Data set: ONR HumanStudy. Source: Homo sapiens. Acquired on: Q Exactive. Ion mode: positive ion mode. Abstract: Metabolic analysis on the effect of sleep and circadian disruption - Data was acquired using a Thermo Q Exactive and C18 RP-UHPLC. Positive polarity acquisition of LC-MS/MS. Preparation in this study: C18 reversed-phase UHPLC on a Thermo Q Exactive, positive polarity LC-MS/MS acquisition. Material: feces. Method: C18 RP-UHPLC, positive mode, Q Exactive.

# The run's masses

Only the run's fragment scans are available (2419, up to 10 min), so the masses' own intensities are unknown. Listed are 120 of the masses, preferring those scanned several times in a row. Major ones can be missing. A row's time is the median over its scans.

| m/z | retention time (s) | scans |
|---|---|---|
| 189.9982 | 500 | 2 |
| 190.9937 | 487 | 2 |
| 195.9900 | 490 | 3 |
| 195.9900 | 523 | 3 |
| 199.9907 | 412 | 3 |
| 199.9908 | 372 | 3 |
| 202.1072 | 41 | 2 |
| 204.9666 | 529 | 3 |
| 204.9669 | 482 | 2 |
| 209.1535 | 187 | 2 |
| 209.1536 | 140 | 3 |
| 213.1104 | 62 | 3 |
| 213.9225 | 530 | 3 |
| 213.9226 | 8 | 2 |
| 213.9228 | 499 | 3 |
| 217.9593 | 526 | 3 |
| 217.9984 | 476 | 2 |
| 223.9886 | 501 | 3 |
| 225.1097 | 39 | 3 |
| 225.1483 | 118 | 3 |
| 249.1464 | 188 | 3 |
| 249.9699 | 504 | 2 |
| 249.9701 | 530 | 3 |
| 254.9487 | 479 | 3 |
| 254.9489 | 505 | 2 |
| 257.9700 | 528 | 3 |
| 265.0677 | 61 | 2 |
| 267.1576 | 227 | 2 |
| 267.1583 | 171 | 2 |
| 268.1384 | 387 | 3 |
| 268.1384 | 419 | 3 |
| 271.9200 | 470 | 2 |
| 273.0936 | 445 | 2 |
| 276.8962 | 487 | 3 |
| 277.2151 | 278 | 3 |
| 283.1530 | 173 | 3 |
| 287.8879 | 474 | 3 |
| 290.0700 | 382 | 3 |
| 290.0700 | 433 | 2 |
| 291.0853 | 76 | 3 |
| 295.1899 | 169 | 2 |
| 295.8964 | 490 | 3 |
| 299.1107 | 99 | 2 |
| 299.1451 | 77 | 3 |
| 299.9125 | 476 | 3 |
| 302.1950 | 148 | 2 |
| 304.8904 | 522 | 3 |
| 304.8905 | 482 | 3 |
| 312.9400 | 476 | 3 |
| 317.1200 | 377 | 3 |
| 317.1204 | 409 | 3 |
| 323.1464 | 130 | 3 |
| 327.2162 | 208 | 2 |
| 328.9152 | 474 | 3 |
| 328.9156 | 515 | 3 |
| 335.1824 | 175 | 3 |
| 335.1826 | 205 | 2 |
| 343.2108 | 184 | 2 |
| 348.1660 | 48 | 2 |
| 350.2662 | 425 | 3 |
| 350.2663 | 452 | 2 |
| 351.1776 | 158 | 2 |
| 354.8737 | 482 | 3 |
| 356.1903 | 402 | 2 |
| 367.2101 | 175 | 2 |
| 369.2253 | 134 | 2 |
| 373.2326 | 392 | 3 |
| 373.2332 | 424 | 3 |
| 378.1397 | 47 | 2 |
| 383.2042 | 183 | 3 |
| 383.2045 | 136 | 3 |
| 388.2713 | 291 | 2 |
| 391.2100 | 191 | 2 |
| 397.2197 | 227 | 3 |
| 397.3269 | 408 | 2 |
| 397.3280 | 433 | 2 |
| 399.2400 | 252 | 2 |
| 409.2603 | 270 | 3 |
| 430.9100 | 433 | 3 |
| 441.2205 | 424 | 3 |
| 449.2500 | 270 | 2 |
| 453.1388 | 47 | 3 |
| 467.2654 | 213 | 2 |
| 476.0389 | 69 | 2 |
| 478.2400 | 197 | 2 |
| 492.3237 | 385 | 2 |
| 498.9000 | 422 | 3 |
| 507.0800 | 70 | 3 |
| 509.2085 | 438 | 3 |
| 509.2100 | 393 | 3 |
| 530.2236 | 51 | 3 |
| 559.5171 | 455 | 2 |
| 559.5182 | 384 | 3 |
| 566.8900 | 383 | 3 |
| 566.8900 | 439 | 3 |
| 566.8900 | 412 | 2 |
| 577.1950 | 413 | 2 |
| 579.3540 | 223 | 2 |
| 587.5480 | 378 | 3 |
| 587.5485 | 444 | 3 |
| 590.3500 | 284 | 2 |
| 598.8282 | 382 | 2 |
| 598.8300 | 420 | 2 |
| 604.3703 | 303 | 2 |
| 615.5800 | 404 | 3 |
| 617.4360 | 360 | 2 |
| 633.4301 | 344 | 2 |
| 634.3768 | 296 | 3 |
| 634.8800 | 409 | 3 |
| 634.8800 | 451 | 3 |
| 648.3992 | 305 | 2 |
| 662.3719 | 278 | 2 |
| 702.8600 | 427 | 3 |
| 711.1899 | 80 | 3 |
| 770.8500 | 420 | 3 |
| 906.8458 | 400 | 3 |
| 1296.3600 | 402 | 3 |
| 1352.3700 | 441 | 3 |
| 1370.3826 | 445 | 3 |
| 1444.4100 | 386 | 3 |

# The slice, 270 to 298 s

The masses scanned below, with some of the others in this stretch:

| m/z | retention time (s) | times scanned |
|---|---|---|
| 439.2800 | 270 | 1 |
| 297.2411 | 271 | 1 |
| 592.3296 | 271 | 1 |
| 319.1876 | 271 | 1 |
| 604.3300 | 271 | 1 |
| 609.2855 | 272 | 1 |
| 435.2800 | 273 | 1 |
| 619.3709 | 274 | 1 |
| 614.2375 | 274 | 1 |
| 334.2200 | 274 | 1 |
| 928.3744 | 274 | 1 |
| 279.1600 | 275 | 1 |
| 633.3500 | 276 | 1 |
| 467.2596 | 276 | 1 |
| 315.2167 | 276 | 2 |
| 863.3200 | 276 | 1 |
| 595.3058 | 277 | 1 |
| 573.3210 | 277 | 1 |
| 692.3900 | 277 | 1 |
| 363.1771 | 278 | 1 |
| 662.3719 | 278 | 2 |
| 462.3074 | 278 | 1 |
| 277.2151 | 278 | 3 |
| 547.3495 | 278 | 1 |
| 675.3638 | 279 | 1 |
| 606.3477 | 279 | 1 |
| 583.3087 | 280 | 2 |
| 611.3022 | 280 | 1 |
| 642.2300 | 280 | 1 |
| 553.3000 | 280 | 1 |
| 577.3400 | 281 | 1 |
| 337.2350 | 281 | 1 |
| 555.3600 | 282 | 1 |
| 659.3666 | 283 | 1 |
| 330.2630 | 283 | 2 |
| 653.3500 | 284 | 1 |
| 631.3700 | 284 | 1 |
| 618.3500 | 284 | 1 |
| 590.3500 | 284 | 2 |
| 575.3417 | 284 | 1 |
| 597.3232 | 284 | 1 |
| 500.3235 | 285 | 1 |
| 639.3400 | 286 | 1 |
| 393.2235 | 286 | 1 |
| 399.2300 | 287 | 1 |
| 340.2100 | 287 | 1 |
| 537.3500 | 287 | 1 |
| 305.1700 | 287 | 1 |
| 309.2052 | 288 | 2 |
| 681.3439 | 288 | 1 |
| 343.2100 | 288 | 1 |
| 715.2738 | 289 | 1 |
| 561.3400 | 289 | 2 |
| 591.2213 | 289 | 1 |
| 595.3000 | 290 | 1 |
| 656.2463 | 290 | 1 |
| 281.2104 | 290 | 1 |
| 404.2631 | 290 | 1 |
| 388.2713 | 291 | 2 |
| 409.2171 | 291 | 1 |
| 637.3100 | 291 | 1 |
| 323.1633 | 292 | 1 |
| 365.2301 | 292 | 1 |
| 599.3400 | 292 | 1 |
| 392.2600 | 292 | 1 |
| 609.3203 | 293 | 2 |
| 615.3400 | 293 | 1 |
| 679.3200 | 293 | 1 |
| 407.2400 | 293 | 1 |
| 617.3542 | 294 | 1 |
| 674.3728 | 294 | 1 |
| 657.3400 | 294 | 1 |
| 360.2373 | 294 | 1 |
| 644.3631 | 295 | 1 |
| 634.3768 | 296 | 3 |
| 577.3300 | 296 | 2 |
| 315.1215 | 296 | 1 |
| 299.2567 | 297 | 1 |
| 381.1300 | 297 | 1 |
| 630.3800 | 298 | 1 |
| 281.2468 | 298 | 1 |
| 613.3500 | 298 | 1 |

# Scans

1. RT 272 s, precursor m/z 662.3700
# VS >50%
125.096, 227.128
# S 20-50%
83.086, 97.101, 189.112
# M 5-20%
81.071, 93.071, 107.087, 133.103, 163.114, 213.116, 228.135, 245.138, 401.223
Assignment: Ion formula probably C32H56NO13+. A better scan would help confirm this. Confidence 0.70.
Annotated peaks: m/z 81.071 C6H9+ | m/z 83.086 C6H11+ | m/z 93.071 C7H9+ | m/z 97.101 C7H13+ | m/z 107.087 C8H11+ | m/z 189.112 C9H17O4+ | m/z 213.116 C14H15NO+• | m/z 227.128 C12H19O4+ | m/z 245.138 C12H21O5+

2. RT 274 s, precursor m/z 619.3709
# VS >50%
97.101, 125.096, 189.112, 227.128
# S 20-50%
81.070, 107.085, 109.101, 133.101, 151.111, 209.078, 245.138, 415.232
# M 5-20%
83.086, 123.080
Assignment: Ion formula probably C31H55O12+. Another ion of the same compound would help confirm this. Confidence 0.70.
Annotated peaks: m/z 81.070 C6H9+ | m/z 83.086 C6H11+ | m/z 97.101 C7H13+ | m/z 107.085 C8H11+ | m/z 109.101 C8H13+ | m/z 133.101 C10H13+ | m/z 151.111 C10H15O+ | m/z 189.112 C9H17O4+ | m/z 227.128 C12H19O4+ | m/z 245.138 C12H21O5+ | m/z 415.232 C21H35O8+

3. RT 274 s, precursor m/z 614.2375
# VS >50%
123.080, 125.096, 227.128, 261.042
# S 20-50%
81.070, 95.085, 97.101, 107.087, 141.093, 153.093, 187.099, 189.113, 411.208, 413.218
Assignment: Low-mass fragments fit 107.087 C8H11+, 97.101 C7H13+, 95.085 C7H11+, 81.070 C6H9+.

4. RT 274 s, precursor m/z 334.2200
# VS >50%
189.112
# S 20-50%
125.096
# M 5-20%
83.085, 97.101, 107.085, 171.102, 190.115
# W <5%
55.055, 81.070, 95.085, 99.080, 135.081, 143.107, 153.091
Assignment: Tentatively 9-(hexanoyloxymethoxy)-9-oxononanoic acid, CCCCCC(=O)OCOC(=O)CCCCCCCC(=O)O or a related isomer (C16H28O6, [M+NH4]+). Confidence 0.50.
Possible structures for C16H28O6 [M+NH4]+ (probability): 9-(hexanoyloxymethoxy)-9-oxononanoic acid, CCCCCC(=O)OCOC(=O)CCCCCCCC(=O)O (0.29) | not listed (0.71)
Annotated peaks: m/z 81.070 C6H9+ | m/z 83.085 C6H11+ | m/z 95.085 C7H11+ | m/z 97.101 C7H13+ | m/z 99.080 C6H11O+ | m/z 107.085 C8H11+ | m/z 171.102 C9H15O3+ | m/z 189.112 C9H17O4+

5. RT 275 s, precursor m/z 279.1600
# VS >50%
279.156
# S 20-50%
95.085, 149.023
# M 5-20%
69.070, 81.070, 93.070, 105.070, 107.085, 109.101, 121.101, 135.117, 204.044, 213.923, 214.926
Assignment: Low-mass fragments fit 135.117 C10H15+, 109.101 C8H13+, 107.085 C8H11+, 105.070 C8H9+, 95.085 C7H11+, 93.070 C7H9+, 81.070 C6H9+, 69.070 C5H9+. Ranked ion formulas (unconfirmed): C16H23O4+, score 0.29.

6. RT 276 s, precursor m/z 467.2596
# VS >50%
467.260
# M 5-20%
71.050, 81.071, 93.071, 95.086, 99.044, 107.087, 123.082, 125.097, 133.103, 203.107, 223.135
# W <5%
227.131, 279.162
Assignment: Low-mass fragments fit 107.087 C8H11+, 95.086 C7H11+, 93.071 C7H9+, 81.071 C6H9+, 71.050 C4H7O+.

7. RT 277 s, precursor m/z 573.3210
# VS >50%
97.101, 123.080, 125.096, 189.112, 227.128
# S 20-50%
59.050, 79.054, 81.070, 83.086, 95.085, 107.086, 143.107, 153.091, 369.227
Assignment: Low-mass fragments fit 107.086 C8H11+, 97.101 C7H13+, 95.085 C7H11+, 83.086 C6H11+, 81.070 C6H9+, 79.054 C6H7+, 59.050 C3H7O+. Ranked ion formulas (unconfirmed): C36H45O6+, score 0.16.

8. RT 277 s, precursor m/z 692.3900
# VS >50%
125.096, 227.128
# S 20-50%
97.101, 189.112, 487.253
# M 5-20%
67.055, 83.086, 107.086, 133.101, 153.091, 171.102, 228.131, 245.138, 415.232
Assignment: Ion formula probably C33H58NO14+. A better scan would help confirm this. Confidence 0.62.
Annotated peaks: m/z 67.055 C5H7+ | m/z 83.086 C6H11+ | m/z 97.101 C7H13+ | m/z 107.086 C8H11+ | m/z 133.101 C10H13+ | m/z 153.091 C9H13O2+ | m/z 171.102 C9H15O3+ | m/z 189.112 C9H17O4+ | m/z 227.128 C12H19O4+ | m/z 245.138 C12H21O5+ | m/z 415.232 C21H35O8+ | m/z 487.253 C24H39O10+

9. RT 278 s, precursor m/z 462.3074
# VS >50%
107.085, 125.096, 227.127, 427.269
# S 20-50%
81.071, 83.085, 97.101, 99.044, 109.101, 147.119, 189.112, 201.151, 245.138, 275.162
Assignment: Ion formula probably C23H44NO8+. Confidence 0.78.
Annotated peaks: m/z 81.071 C6H9+ | m/z 83.085 C6H11+ | m/z 97.101 C7H13+ | m/z 99.044 C5H7O2+ | m/z 107.085 C8H11+ | m/z 109.101 C8H13+ | m/z 189.112 C9H17O4+ | m/z 201.151 C14H19N+• | m/z 227.127 C12H19O4+ | m/z 245.138 C12H21O5+ | m/z 427.269 C23H39O7+ loss of H2O + NH3

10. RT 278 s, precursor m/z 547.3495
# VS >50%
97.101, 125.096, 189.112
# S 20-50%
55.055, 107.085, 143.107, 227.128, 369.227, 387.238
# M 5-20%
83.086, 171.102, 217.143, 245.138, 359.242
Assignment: Likely formula C28H50O10 ([M+H]+, ion C28H51O10+). Confidence 0.85.
Annotated peaks: m/z 55.055 C4H7+ | m/z 83.086 C6H11+ | m/z 97.101 C7H13+ | m/z 107.085 C8H11+ | m/z 143.107 C8H15O2+ | m/z 171.102 C9H15O3+ | m/z 189.112 C9H17O4+ | m/z 217.143 C11H21O4+ | m/z 227.128 C12H19O4+ | m/z 245.138 C12H21O5+ | m/z 359.242 C19H35O6+ | m/z 369.227 C20H33O6+ | m/z 387.238 C20H35O7+

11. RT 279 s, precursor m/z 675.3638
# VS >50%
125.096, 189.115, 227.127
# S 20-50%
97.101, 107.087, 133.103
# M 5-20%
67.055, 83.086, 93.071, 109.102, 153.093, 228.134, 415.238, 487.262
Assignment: Low-mass fragments fit 109.102 C8H13+, 107.087 C8H11+, 97.101 C7H13+, 93.071 C7H9+, 83.086 C6H11+, 67.055 C5H7+.

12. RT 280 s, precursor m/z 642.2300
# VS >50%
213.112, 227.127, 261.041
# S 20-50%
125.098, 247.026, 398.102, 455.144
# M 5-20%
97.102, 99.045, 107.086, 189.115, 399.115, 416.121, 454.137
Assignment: Low-mass fragments fit 107.086 C8H11+, 99.045 C5H7O2+, 97.102 C7H13+.

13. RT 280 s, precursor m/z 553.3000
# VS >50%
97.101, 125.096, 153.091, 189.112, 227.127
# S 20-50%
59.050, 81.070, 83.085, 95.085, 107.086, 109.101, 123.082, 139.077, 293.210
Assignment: Ion formula probably C29H45O10+. Another ion of the same compound would help confirm this. Confidence 0.66.
Annotated peaks: m/z 59.050 C3H7O+ | m/z 81.070 C6H9+ | m/z 83.085 C6H11+ | m/z 95.085 C7H11+ | m/z 97.101 C7H13+ | m/z 107.086 C8H11+ | m/z 109.101 C8H13+ | m/z 153.091 C9H13O2+ | m/z 189.112 C9H17O4+ | m/z 227.127 C12H19O4+ | m/z 293.210 C18H29O3+

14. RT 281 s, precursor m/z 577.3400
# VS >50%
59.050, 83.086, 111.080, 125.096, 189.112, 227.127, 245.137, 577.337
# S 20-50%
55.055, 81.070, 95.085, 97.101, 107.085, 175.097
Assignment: Ion formula probably C29H51O11+. The selected precursor is its M+2 isotope peak. Confidence 0.65.

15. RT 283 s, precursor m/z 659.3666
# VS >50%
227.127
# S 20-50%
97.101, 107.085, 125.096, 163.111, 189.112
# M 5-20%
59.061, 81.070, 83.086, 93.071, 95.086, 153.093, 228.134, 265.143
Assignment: Low-mass fragments fit 107.085 C8H11+, 97.101 C7H13+, 95.086 C7H11+, 93.071 C7H9+, 83.086 C6H11+, 81.070 C6H9+, 59.061 C2H7N2+.

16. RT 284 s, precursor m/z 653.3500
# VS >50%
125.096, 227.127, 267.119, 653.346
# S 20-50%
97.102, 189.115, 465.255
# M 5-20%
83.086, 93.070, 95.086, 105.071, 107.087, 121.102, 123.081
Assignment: Ion formula probably C32H54NaO12+. Confidence 0.59.
Annotated peaks: m/z 83.086 C6H11+ | m/z 93.070 C7H9+ | m/z 95.086 C7H11+ | m/z 97.102 C7H13+ | m/z 105.071 C8H9+ | m/z 107.087 C8H11+ | m/z 227.127 C12H19O4+ | m/z 267.119 C12H20NaO5+ | m/z 653.346 C32H54NaO12+ precursor

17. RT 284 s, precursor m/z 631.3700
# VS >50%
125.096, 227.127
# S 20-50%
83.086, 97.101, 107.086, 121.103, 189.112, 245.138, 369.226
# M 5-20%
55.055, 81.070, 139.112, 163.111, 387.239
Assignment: Low-mass fragments fit 107.086 C8H11+, 97.101 C7H13+, 83.086 C6H11+, 81.070 C6H9+, 55.055 C4H7+.

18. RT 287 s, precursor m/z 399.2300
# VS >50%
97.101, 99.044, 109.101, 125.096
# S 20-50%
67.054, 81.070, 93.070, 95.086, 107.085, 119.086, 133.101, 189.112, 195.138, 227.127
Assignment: Low-mass fragments fit 133.101 C10H13+, 119.086 C9H11+, 109.101 C8H13+, 107.085 C8H11+, 97.101 C7H13+, 95.086 C7H11+, 93.070 C7H9+, 81.070 C6H9+, 67.054 C5H7+. Ranked ion formulas (unconfirmed): C21H36O5P+, score 0.11; C20H35N2O4S+, score 0.10.

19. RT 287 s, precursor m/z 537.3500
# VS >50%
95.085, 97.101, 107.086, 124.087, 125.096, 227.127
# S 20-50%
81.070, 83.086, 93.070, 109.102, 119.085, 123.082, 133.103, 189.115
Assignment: Low-mass fragments fit 119.085 C9H11+, 107.086 C8H11+, 97.101 C7H13+, 95.085 C7H11+, 93.070 C7H9+, 83.086 C6H11+, 81.070 C6H9+.

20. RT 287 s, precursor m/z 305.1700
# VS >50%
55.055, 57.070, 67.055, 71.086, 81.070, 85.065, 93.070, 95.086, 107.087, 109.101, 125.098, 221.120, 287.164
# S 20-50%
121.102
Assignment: Low-mass fragments fit 109.101 C8H13+, 107.087 C8H11+, 95.086 C7H11+, 93.070 C7H9+, 85.065 C5H9O+, 81.070 C6H9+, 71.086 C5H11+, 67.055 C5H7+, 57.070 C4H9+, 55.055 C4H7+.

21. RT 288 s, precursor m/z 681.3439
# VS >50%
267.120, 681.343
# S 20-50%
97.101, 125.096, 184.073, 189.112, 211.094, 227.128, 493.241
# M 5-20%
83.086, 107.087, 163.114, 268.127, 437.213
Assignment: Low-mass fragments fit 107.087 C8H11+, 97.101 C7H13+, 83.086 C6H11+.

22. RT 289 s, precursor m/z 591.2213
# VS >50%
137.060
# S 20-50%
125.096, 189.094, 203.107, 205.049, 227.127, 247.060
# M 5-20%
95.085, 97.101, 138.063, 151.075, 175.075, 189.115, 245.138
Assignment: Low-mass fragments fit 97.101 C7H13+, 95.085 C7H11+.

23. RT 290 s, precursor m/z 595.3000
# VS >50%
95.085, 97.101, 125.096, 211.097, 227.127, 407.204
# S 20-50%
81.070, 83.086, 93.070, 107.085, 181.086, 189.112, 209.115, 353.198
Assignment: Low-mass fragments fit 107.085 C8H11+, 97.101 C7H13+, 95.085 C7H11+, 93.070 C7H9+, 83.086 C6H11+, 81.070 C6H9+.

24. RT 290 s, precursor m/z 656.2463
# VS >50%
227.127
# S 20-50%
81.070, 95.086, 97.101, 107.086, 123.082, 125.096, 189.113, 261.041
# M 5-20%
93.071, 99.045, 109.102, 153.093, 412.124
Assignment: Low-mass fragments fit 109.102 C8H13+, 107.086 C8H11+, 99.045 C5H7O2+, 97.101 C7H13+, 95.086 C7H11+, 93.071 C7H9+, 81.070 C6H9+.

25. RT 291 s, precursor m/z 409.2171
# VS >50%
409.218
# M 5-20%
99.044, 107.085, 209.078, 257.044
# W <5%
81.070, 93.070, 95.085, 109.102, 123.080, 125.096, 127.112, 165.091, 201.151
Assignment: Likely formula C20H34O7 ([M+Na]+, ion C20H34NaO7+). Another ion of the same compound would help confirm this. Confidence 0.85.
Annotated peaks: m/z 81.070 C6H9+ | m/z 93.070 C7H9+ | m/z 95.085 C7H11+ | m/z 99.044 C5H7O2+ | m/z 107.085 C8H11+ | m/z 127.112 C8H15O+ | m/z 165.091 C10H13O2+ | m/z 209.078 C9H14NaO4+ | m/z 409.218 C20H34NaO7+ precursor

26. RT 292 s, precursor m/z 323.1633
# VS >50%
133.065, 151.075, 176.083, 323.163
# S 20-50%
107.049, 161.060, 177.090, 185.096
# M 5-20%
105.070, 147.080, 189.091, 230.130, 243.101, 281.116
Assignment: Ranked ion formulas (unconfirmed): C21H23O3+, score 0.82. Under C21H23O3+: fragments: 281.116 C18H17O3+, 243.101 C15H15O3+, 189.091 C12H13O2+, 185.096 C13H13O+, 177.090 C11H13O2+, 161.060 C10H9O2+, 151.075 C9H11O2+, 147.080 C10H11O+, 133.065 C9H9O+, 107.049 C7H7O+, 105.070 C8H9+.

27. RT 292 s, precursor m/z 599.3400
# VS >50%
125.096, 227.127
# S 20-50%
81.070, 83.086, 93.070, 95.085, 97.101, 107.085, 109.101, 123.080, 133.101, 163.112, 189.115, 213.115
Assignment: Low-mass fragments fit 133.101 C10H13+, 109.101 C8H13+, 107.085 C8H11+, 97.101 C7H13+, 95.085 C7H11+, 93.070 C7H9+, 83.086 C6H11+, 81.070 C6H9+.

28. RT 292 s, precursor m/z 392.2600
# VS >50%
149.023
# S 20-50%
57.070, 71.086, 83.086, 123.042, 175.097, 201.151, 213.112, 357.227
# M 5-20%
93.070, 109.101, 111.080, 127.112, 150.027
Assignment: Low-mass fragments fit 109.101 C8H13+, 93.070 C7H9+, 83.086 C6H11+, 71.086 C5H11+, 57.070 C4H9+.

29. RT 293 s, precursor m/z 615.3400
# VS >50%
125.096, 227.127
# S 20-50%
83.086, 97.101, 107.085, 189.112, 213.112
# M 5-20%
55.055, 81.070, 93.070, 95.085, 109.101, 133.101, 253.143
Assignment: Low-mass fragments fit 133.101 C10H13+, 109.101 C8H13+, 107.085 C8H11+, 97.101 C7H13+, 95.085 C7H11+, 93.070 C7H9+, 83.086 C6H11+, 81.070 C6H9+, 55.055 C4H7+. Ranked ion formulas (unconfirmed): C31H51O12+, score 0.13.

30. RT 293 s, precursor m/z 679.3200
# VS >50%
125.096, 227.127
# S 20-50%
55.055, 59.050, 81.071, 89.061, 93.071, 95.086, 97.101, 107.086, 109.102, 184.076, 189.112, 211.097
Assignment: Low-mass fragments fit 107.086 C8H11+, 97.101 C7H13+, 95.086 C7H11+, 93.071 C7H9+, 89.061 C4H9O2+, 81.071 C6H9+, 59.050 C3H7O+, 55.055 C4H7+. Possible markers: 89.061 (polyethylene glycol unit).

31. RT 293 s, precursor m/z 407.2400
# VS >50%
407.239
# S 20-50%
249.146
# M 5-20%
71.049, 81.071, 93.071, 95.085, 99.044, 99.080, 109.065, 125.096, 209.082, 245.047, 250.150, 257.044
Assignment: Likely formula C21H36O6 ([M+Na]+, ion C21H36NaO6+). A better scan would help confirm this. Confidence 0.89.
Annotated peaks: m/z 71.049 C4H7O+ | m/z 81.071 C6H9+ | m/z 93.071 C7H9+ | m/z 95.085 C7H11+ | m/z 99.044 C5H7O2+ | m/z 99.080 C6H11O+ | m/z 109.065 C7H9O+ | m/z 209.082 C11H13O4+ | m/z 249.146 C13H22NaO3+ | m/z 407.239 C21H36NaO6+ precursor

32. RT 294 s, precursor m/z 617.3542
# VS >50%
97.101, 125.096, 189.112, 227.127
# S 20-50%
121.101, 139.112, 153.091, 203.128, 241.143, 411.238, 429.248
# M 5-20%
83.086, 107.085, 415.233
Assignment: Ion formula probably C31H53O12+.
Annotated peaks: m/z 83.086 C6H11+ | m/z 97.101 C7H13+ | m/z 107.085 C8H11+ | m/z 139.112 C9H15O+ | m/z 153.091 C9H13O2+ | m/z 189.112 C9H17O4+ | m/z 203.128 C10H19O4+ | m/z 227.127 C12H19O4+ | m/z 241.143 C13H21O4+ | m/z 411.238 C22H35O7+ | m/z 415.233 C21H35O8+ | m/z 429.248 C22H37O8+

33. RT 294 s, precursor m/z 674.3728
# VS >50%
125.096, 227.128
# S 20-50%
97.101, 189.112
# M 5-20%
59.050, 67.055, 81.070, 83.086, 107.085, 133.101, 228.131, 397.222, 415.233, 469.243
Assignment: Low-mass fragments fit 133.101 C10H13+, 107.085 C8H11+, 97.101 C7H13+, 83.086 C6H11+, 81.070 C6H9+, 67.055 C5H7+, 59.050 C3H7O+. Ranked ion formulas (unconfirmed): C33H56NO13+, score 0.17.

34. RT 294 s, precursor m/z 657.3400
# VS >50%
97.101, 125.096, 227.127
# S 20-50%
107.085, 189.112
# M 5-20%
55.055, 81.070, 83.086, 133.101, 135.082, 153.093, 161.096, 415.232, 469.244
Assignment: Low-mass fragments fit 133.101 C10H13+, 107.085 C8H11+, 97.101 C7H13+, 83.086 C6H11+, 81.070 C6H9+, 55.055 C4H7+.

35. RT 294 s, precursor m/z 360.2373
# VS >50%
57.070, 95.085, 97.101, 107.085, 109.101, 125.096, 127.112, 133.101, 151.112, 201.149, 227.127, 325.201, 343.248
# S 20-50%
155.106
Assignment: Ion formula C18H34NO6+; adduct and structure open. A better scan would help confirm this. Confidence 0.93.
Annotated peaks: m/z 57.070 C4H9+ | m/z 95.085 C7H11+ | m/z 97.101 C7H13+ | m/z 107.085 C8H11+ | m/z 109.101 C8H13+ | m/z 127.112 C8H15O+ | m/z 133.101 C10H13+ | m/z 151.112 C10H15O+ | m/z 155.106 C9H15O2+ | m/z 201.149 C11H21O3+ | m/z 227.127 C12H19O4+ | m/z 325.201 C18H29O5+ loss of H2O + NH3

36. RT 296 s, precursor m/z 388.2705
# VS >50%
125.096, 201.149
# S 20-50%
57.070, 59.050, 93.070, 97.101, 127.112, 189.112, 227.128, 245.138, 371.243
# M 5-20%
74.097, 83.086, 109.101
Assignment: Ion formula probably C20H38NO6+. Confidence 0.63.
Annotated peaks: m/z 57.070 C4H9+ | m/z 59.050 C3H7O+ | m/z 83.086 C6H11+ | m/z 93.070 C7H9+ | m/z 97.101 C7H13+ | m/z 109.101 C8H13+ | m/z 127.112 C8H15O+ | m/z 189.112 C9H17O4+ | m/z 201.149 C11H21O3+ | m/z 227.128 C12H19O4+ | m/z 245.138 C12H21O5+ | m/z 371.243 C20H35O6+ loss of NH3

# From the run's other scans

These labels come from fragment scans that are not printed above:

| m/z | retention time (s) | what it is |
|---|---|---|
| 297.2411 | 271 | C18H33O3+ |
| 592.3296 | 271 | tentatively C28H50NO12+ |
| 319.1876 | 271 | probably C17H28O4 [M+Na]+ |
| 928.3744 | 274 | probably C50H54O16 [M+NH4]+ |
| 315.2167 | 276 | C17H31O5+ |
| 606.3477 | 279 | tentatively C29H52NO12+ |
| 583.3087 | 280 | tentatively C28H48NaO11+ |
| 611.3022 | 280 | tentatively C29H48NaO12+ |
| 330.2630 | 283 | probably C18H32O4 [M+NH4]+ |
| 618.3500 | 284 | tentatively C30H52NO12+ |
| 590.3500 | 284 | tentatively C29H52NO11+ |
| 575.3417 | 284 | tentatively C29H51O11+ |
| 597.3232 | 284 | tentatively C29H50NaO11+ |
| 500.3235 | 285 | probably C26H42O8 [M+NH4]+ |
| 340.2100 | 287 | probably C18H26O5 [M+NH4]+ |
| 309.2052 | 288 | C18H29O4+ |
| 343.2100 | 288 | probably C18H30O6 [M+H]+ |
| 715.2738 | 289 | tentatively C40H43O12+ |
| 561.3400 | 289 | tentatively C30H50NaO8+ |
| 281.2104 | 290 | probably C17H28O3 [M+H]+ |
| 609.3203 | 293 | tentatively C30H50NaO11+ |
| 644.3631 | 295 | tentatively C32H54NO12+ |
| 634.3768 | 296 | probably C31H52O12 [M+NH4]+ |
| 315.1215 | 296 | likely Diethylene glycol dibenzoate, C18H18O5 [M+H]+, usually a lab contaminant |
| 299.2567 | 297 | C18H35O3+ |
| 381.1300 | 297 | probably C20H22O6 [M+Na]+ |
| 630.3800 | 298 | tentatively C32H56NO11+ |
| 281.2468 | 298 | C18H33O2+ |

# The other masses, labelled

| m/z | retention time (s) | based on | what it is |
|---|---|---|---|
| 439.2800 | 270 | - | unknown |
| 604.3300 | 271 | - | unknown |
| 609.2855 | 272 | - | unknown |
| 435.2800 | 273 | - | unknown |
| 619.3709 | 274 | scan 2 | tentatively C31H55O12+ |
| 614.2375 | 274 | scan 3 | unknown |
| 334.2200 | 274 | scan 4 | tentatively 9-(hexanoyloxymethoxy)-9-oxononanoic acid or an isomer, C16H28O6 [M+NH4]+ |
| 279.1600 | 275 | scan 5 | unknown |
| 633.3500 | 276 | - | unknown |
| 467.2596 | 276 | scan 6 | unknown |
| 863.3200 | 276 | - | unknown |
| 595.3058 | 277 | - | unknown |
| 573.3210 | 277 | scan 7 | unknown |
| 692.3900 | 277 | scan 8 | tentatively C33H58NO14+ |
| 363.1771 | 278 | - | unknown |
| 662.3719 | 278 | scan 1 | tentatively C32H56NO13+ |
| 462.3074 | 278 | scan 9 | tentatively C23H44NO8+ |
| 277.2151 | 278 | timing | probably [M+H-2H2O]+ of the molecule that gives 330.2630 (C18H32O4) |
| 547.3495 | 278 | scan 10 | probably C28H50O10 [M+H]+ |
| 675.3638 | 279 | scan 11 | unknown |
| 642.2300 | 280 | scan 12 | unknown |
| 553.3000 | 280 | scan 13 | tentatively C29H45O10+ |
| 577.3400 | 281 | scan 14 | perhaps an isotope peak of C29H51O11+ |
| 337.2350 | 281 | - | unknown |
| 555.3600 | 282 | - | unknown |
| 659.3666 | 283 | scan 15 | unknown |
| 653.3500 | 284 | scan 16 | tentatively C32H54NaO12+ |
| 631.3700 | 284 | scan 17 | unknown |
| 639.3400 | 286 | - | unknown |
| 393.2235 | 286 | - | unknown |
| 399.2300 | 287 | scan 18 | unknown |
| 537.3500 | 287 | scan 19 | unknown |
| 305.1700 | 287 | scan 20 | unknown |
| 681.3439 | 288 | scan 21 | unknown |
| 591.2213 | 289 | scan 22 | unknown |
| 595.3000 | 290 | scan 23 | unknown |
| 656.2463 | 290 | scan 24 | unknown |
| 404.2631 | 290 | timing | probably [M+NH4]+ of the molecule that gives 409.2171 (C20H34O7) |
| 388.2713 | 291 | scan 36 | tentatively C20H38NO6+ |
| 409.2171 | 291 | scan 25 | probably C20H34O7 [M+Na]+ |
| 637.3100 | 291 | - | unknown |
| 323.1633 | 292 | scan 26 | unknown |
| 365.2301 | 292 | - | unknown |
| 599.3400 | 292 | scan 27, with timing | probably [M+H-H2O]+ of the molecule that gives 634.3768 (C31H52O12) |
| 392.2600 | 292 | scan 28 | unknown |
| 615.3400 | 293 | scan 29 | unknown |
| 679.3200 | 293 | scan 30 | unknown |
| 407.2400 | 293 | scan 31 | probably C21H36O6 [M+Na]+ |
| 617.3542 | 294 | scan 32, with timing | probably [M+H]+ of the molecule that gives 634.3768 (C31H52O12) |
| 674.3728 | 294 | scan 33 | unknown |
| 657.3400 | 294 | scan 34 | unknown |
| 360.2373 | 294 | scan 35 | probably C18H34NO6+ |
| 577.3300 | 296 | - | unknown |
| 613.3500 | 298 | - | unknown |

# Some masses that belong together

- At 283 s, 2 masses probably come from one molecule, C18H32O4: 330.2630 [M+NH4]+ and 277.2151 [M+H-2H2O]+.
- At 291 s, 2 masses probably come from one molecule, C20H34O7: 409.2171 [M+Na]+ and 404.2631 [M+NH4]+.
- At 296 s, 3 masses probably come from one molecule, C31H52O12: 634.3768 [M+NH4]+, 617.3542 [M+H]+ and 599.3400 [M+H-H2O]+.